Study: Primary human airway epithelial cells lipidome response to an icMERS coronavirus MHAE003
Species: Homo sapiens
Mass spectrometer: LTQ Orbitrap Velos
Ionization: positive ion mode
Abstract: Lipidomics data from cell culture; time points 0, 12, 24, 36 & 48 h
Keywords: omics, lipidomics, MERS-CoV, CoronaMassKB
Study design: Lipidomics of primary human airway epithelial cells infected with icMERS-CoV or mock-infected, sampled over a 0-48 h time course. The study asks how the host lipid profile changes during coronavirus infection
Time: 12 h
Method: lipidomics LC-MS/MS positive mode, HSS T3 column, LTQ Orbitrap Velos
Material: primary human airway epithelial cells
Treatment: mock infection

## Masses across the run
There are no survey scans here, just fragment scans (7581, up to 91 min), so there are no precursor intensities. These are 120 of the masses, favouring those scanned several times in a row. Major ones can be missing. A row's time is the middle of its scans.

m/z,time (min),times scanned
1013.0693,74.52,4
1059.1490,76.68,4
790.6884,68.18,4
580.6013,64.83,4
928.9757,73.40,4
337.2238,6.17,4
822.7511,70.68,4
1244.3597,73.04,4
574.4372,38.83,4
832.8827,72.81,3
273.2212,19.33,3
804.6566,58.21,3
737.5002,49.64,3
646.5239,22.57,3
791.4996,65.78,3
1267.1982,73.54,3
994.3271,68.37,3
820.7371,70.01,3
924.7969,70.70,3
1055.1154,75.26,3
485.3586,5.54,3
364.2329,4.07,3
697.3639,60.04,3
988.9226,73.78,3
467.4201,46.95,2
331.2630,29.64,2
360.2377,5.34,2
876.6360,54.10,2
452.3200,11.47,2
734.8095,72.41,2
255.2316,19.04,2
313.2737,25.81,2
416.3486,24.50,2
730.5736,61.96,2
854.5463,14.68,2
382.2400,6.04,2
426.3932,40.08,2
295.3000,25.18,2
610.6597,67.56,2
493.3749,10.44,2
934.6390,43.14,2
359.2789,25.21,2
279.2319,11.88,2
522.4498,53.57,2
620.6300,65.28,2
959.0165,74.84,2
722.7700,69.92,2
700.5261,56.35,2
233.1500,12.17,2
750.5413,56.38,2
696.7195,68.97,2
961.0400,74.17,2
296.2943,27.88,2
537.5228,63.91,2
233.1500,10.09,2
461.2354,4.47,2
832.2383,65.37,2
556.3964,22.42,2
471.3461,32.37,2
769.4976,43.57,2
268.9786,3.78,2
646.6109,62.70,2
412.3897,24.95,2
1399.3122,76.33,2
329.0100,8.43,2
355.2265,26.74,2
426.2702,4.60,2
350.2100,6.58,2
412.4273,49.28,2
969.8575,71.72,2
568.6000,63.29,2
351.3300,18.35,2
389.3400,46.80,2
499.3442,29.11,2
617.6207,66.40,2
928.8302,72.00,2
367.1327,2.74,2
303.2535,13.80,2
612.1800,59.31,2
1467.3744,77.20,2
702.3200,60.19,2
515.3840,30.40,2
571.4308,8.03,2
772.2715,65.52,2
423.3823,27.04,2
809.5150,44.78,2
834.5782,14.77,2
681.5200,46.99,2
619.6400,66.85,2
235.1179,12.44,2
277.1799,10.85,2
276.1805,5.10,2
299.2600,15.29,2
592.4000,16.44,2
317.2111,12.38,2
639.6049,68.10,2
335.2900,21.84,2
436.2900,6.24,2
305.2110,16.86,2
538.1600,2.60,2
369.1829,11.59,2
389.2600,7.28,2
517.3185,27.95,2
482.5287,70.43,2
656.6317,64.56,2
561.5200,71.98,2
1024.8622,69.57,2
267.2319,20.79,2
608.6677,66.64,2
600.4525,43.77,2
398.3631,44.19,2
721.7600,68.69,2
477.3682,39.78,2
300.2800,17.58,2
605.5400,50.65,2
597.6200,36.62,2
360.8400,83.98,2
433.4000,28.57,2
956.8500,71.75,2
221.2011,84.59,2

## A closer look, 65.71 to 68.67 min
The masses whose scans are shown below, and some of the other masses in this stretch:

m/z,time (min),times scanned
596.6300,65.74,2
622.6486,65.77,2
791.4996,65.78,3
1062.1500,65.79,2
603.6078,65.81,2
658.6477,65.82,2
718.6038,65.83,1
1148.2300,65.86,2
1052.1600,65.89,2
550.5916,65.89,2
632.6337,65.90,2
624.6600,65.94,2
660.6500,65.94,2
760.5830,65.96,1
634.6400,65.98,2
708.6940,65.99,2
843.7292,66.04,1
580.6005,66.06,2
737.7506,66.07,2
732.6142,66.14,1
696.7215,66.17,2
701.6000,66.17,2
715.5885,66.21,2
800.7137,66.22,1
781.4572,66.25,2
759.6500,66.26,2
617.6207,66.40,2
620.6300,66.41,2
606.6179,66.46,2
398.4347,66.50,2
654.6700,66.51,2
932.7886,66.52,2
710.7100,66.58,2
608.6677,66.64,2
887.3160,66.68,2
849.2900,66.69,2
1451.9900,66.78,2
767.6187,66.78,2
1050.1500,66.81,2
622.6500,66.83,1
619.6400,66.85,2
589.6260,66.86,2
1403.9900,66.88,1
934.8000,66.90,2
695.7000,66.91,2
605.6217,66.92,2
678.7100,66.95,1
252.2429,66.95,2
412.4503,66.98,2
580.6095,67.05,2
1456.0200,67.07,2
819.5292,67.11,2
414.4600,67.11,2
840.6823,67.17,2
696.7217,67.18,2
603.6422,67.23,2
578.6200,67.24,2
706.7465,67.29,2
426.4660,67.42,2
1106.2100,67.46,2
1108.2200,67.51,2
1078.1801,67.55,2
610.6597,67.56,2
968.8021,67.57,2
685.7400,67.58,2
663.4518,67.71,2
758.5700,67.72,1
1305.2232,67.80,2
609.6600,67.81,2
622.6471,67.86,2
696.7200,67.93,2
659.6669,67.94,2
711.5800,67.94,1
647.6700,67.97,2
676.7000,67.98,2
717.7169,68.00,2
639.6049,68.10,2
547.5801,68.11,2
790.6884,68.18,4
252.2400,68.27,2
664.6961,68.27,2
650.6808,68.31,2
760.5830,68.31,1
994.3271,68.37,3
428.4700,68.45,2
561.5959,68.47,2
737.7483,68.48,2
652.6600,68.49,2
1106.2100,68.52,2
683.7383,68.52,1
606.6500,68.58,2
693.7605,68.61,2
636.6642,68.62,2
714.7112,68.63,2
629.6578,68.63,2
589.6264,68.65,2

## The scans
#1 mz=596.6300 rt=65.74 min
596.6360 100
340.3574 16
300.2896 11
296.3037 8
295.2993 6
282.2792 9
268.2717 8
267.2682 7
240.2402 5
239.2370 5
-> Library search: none. Ranked ion formulas (unconfirmed): C39H82NO2+ 0.17.

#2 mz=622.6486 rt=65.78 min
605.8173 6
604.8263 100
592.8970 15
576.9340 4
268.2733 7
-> Ion formula probably C41H84NO2+.

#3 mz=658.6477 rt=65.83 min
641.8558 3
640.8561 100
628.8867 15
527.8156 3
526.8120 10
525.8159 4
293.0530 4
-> The ion is C44H84NO2+. A better scan would help confirm this. Much of the strong signal is not assigned to this ion.

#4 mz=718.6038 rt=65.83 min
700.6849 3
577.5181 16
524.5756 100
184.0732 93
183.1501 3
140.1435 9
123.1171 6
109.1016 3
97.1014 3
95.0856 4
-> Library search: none. Formula: undetermined. By mass alone: 140.1435 C9H18N+, 123.1171 C9H15+.

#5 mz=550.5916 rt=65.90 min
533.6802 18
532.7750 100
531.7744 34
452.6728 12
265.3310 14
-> Ion formula probably C37H76NO+.

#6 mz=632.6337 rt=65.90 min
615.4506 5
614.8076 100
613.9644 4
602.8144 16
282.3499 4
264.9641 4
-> The ion is C42H82NO2+. A better scan would help confirm this. Much of the strong signal is not assigned to this ion.

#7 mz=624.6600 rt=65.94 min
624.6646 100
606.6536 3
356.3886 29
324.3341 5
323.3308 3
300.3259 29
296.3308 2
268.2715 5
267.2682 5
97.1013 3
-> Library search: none. Ranked ion formulas (unconfirmed): C41H86NO2+ 0.38. Precursor loses H2O to 606.6536. By mass alone: 97.1013 C7H13+.

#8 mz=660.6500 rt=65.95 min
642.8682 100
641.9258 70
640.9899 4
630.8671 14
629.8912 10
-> Likely inorganic or metal-containing ion.

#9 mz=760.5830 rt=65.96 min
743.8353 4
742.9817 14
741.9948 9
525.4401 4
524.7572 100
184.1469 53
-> Ion formula probably C42H83NO8P+. A better scan would help confirm this. Much of the strong signal is not assigned to this ion.

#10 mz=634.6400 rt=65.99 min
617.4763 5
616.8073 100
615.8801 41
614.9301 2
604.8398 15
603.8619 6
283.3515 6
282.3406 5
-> Ion formula probably C42H82NO2+. The selected precursor is its M+2 isotope peak.

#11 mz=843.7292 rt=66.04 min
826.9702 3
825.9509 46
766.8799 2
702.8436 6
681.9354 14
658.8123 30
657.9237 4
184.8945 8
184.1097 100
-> Ion formula probably C49H100N2O6P+. A better scan would help confirm this.
Peak formulas, by exact mass:
184.1097: C6H19NO3P+

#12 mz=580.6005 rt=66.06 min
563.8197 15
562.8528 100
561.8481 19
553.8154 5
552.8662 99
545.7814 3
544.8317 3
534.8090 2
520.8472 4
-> The ion is C38H78NO2+. A better scan would help confirm this.

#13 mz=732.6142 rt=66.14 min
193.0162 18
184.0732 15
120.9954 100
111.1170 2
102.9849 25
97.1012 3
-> Ion formula probably C42H86NO6S+.
Structure candidates for C42H82O6S [M+NH4]+, most likely first:
octadecyl 3-(3-octadecoxy-3-oxopropyl)sulfonylpropanoate, CCCCCCCCCCCCCCCCCCOC(=O)CCS(=O)(=O)CCC(=O)OCCCCCCCCCCCCCCCCCC (0.24)
other (0.76)
Peak formulas, by exact mass:
102.9849: C3H3O2S+
120.9954: C3H5O3S+
193.0162: C6H9O5S+

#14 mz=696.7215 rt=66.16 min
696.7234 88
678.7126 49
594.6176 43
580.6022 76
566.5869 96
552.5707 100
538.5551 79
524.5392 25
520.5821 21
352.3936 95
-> Likely inorganic or metal-containing ion.

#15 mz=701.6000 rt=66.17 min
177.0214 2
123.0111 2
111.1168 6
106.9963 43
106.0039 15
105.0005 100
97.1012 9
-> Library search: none. Formula: undetermined. By mass alone: 111.1168 C8H15+, 97.1012 C7H13+.

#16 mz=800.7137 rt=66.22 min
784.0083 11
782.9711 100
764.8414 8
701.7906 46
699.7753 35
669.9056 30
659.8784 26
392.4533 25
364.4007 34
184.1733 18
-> Ion formula probably C51H94NO5+. A better scan would help confirm this. Much of the strong signal is not assigned to this ion.

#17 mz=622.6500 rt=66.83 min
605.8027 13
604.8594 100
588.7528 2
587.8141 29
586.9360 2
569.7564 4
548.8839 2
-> The ion is C41H84NO2+. A better scan would help confirm this.

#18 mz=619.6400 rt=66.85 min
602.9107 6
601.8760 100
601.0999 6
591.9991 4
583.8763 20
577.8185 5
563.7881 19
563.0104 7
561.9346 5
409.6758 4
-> The ion is C42H83O2+. A better scan would help confirm this.

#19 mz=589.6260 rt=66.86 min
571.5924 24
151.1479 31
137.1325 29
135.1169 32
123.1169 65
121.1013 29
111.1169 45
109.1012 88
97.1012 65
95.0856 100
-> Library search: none. Ranked ion formulas (unconfirmed): C41H81O+ 0.60. Top candidate: [M+H]+ of C41H80O. Assuming C41H81O+: assigned ions: 151.1479 C11H19+, 137.1325 C10H17+, 135.1169 C10H15+, 123.1169 C9H15+, 121.1013 C9H13+, 111.1169 C8H15+, 109.1012 C8H13+, 97.1012 C7H13+, 95.0856 C7H11+.

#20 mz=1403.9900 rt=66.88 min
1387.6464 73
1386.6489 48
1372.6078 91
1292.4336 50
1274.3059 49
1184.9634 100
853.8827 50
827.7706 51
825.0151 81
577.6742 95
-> Tentatively the lipid CL 66:0 (C75H146O17P2, [M+Na]+). Much of the strong signal is not assigned to this ion.

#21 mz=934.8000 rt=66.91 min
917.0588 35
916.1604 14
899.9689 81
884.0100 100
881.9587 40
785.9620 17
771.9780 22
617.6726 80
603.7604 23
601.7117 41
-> Ion formula probably C57H108NO8+. A better scan would help confirm this. Much of the strong signal is not assigned to this ion.

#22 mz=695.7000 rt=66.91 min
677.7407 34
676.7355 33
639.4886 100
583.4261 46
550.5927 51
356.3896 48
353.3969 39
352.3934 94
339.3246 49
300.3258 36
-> Ion formula probably C44H91N2O3+. This ion alone may not settle the call.
Peak formulas, by exact mass:
300.3258: C19H42NO+
339.3246: C22H43O2+
352.3934: C24H50N+
356.3896: C23H50NO+
550.5927: C37H76NO+

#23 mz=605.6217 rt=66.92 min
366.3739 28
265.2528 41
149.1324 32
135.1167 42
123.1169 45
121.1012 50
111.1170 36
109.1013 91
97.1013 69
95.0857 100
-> Ion formula probably C41H81O2+. This ion alone may not settle the call.
Peak formulas, by exact mass:
95.0857: C7H11+
97.1013: C7H13+
109.1013: C8H13+
111.1170: C8H15+
121.1012: C9H13+
123.1169: C9H15+
135.1167: C10H15+
149.1324: C11H17+
265.2528: C18H33O+

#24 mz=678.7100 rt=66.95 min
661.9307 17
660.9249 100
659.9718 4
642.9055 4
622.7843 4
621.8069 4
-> Likely inorganic or metal-containing ion. A better scan would help confirm this.

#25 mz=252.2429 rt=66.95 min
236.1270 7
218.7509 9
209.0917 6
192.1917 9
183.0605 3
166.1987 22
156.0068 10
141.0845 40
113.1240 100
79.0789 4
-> The ion is C15H30N3+. A better scan would help confirm this. Much of the strong signal is not assigned to this ion.

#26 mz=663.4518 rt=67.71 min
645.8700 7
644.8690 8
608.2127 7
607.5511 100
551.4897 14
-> The ion is C42H64O4P+. A better scan would help confirm this. Much of the strong signal is not assigned to this ion.

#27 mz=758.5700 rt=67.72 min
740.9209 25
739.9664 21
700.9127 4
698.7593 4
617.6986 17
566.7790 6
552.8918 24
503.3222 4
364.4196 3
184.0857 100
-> Ion formula probably C42H81NO8P+.

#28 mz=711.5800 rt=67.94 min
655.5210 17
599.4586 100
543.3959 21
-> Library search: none. Ranked ion formulas (unconfirmed): C46H80O3P+ 0.13. Precursor loses C4H8 to 655.5210.

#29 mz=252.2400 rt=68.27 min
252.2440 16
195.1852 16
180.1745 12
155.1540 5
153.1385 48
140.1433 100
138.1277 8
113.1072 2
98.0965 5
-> Ion C15H30N3+, likely [M+H]+ of C15H29N3; structure open.
Peak formulas, by exact mass:
98.0965: C6H12N+
138.1277: C9H16N+
140.1433: C9H18N+
153.1385: C9H17N2+ (loss of C6H13N)
155.1540: C9H19N2+ (loss of C6H11N)
180.1745: C12H22N+ (loss of C3H8N2)
195.1852: C12H23N2+ (loss of C3H7N)
252.2440: C15H30N3+ precursor

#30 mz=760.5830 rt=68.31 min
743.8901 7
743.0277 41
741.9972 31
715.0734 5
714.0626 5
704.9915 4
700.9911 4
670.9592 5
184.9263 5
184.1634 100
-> Ion formula probably C42H83NO8P+. A better scan would help confirm this. Much of the strong signal is not assigned to this ion.

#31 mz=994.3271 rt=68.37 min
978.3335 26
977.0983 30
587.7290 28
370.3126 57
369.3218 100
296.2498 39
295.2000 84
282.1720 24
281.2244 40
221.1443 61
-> Likely siloxane background ion. A better scan would help confirm this.

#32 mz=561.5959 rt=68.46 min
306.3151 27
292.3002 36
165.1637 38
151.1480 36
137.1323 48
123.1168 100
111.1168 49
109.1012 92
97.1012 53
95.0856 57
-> Ion formula probably C39H77O+.
Structure candidates for C39H76O [M+H]+, most likely first:
nonatriacont-30-en-2-one, CCCCCCCCC=CCCCCCCCCCCCCCCCCCCCCCCCCCCCC(C)=O (0.35)
other (0.65)
Peak formulas, by exact mass:
95.0856: C7H11+
97.1012: C7H13+
109.1012: C8H13+
111.1168: C8H15+
123.1168: C9H15+
137.1323: C10H17+
151.1480: C11H19+
165.1637: C12H21+

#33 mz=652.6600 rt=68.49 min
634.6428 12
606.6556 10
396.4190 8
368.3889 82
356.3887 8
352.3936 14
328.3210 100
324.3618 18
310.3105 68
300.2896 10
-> Likely the lipid Cer 42:0;O2 (C42H85NO3, [M+H]+).
Peak formulas, by exact mass:
300.2896: C18H38NO2+
310.3105: C20H40NO+
324.3618: C22H46N+
328.3210: C20H42NO2+
352.3936: C24H50N+
356.3887: C23H50NO+
368.3889: C24H50NO+
396.4190: C26H54NO+
606.6556: C41H84NO+ (loss of CH2O2)

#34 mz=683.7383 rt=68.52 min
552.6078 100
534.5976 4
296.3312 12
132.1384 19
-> Likely inorganic or metal-containing ion.

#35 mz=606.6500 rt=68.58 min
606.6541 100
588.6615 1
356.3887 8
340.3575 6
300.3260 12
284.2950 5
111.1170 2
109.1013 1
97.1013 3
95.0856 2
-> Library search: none. Ranked ion formulas (unconfirmed): C41H84NO+ 0.12. By mass alone: 111.1170 C8H15+, 109.1013 C8H13+, 97.1013 C7H13+, 95.0856 C7H11+.

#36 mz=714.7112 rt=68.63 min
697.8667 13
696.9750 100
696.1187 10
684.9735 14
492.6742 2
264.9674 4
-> Ion formula probably C48H92NO2+. Much of the strong signal is not assigned to this ion.

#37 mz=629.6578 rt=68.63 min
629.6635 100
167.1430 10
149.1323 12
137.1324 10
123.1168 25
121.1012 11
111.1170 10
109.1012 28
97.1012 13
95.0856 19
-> Ion formula probably C44H85O+.
Peak formulas, by exact mass:
95.0856: C7H11+
97.1012: C7H13+
109.1012: C8H13+
111.1170: C8H15+
121.1012: C9H13+
123.1168: C9H15+
137.1324: C10H17+
149.1323: C11H17+
167.1430: C11H19O+
629.6635: C44H85O+ precursor

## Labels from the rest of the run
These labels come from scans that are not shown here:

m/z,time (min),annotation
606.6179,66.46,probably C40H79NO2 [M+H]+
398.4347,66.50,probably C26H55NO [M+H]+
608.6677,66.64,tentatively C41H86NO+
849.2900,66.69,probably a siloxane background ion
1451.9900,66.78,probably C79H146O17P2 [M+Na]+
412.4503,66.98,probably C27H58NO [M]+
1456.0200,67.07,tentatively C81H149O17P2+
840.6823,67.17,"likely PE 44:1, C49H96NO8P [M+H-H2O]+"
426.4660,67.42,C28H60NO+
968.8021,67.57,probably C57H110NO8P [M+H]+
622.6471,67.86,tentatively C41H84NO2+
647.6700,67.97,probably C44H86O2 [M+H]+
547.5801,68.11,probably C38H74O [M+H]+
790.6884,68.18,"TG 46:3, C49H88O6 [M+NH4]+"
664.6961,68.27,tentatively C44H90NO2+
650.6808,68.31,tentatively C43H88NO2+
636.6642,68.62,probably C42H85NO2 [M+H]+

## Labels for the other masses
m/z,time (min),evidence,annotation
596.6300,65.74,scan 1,unknown
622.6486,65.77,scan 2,tentatively C41H84NO2+
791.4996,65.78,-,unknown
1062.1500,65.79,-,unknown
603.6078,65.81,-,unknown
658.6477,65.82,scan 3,probably C44H84NO2+ (the spectrum may be mixed)
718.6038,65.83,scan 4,unknown
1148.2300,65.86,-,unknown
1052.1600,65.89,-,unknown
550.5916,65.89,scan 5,tentatively C37H76NO+
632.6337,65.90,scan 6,probably C42H82NO2+ (the spectrum may be mixed)
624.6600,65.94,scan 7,unknown
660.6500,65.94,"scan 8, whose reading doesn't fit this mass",unknown
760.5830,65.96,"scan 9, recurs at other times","tentatively C42H83NO8P+ (the spectrum may be mixed) (perhaps background, or a peak's tail)"
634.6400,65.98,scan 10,perhaps an isotope peak of C42H82NO2+
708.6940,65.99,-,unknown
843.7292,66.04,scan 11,tentatively C49H100N2O6P+
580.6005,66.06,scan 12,probably C38H78NO2+
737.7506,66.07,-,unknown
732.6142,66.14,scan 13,tentatively C42H86NO6S+
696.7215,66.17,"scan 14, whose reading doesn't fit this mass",unknown
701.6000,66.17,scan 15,unknown
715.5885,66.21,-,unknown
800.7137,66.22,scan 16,tentatively C51H94NO5+ (the spectrum may be mixed)
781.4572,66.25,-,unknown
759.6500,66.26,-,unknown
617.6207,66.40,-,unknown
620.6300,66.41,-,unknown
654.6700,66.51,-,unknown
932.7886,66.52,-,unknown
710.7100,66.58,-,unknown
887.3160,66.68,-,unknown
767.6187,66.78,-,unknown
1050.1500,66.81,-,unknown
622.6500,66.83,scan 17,probably C41H84NO2+
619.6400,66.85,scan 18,probably C42H83O2+
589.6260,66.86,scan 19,unknown
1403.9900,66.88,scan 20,"tentatively CL 66:0, C75H146O17P2 [M+Na]+ (the spectrum may be mixed)"
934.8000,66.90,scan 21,tentatively C57H108NO8+ (the spectrum may be mixed)
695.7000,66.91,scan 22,tentatively C44H91N2O3+
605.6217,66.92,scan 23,tentatively C41H81O2+
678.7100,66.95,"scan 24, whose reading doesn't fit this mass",unknown
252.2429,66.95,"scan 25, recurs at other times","probably C15H30N3+ (the spectrum may be mixed) (perhaps background, or a peak's tail)"
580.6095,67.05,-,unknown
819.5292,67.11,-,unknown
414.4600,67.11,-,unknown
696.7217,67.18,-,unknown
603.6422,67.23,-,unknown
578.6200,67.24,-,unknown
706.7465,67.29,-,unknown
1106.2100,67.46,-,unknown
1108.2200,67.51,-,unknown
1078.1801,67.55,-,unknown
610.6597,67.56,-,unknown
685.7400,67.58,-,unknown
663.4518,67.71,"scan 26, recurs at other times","probably C42H64O4P+ (the spectrum may be mixed) (perhaps background, or a peak's tail)"
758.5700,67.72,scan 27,tentatively C42H81NO8P+
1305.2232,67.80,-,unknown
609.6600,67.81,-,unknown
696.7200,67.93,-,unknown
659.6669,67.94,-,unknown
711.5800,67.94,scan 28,unknown
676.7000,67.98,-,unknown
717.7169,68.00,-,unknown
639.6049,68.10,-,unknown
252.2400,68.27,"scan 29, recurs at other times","probably C15H29N3 [M+H]+ (perhaps background, or a peak's tail)"
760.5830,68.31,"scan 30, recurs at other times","tentatively C42H83NO8P+ (the spectrum may be mixed) (perhaps background, or a peak's tail)"
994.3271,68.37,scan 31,probably a siloxane background ion
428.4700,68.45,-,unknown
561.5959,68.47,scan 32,tentatively C39H77O+
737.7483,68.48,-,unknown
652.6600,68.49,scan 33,"likely Cer 42:0;O2, C42H85NO3 [M+H]+"
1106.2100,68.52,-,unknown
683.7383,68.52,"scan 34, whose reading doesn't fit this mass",unknown
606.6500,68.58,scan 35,unknown
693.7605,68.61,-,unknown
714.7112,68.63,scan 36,tentatively C48H92NO2+ (the spectrum may be mixed)
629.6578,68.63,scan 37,tentatively C44H85O+
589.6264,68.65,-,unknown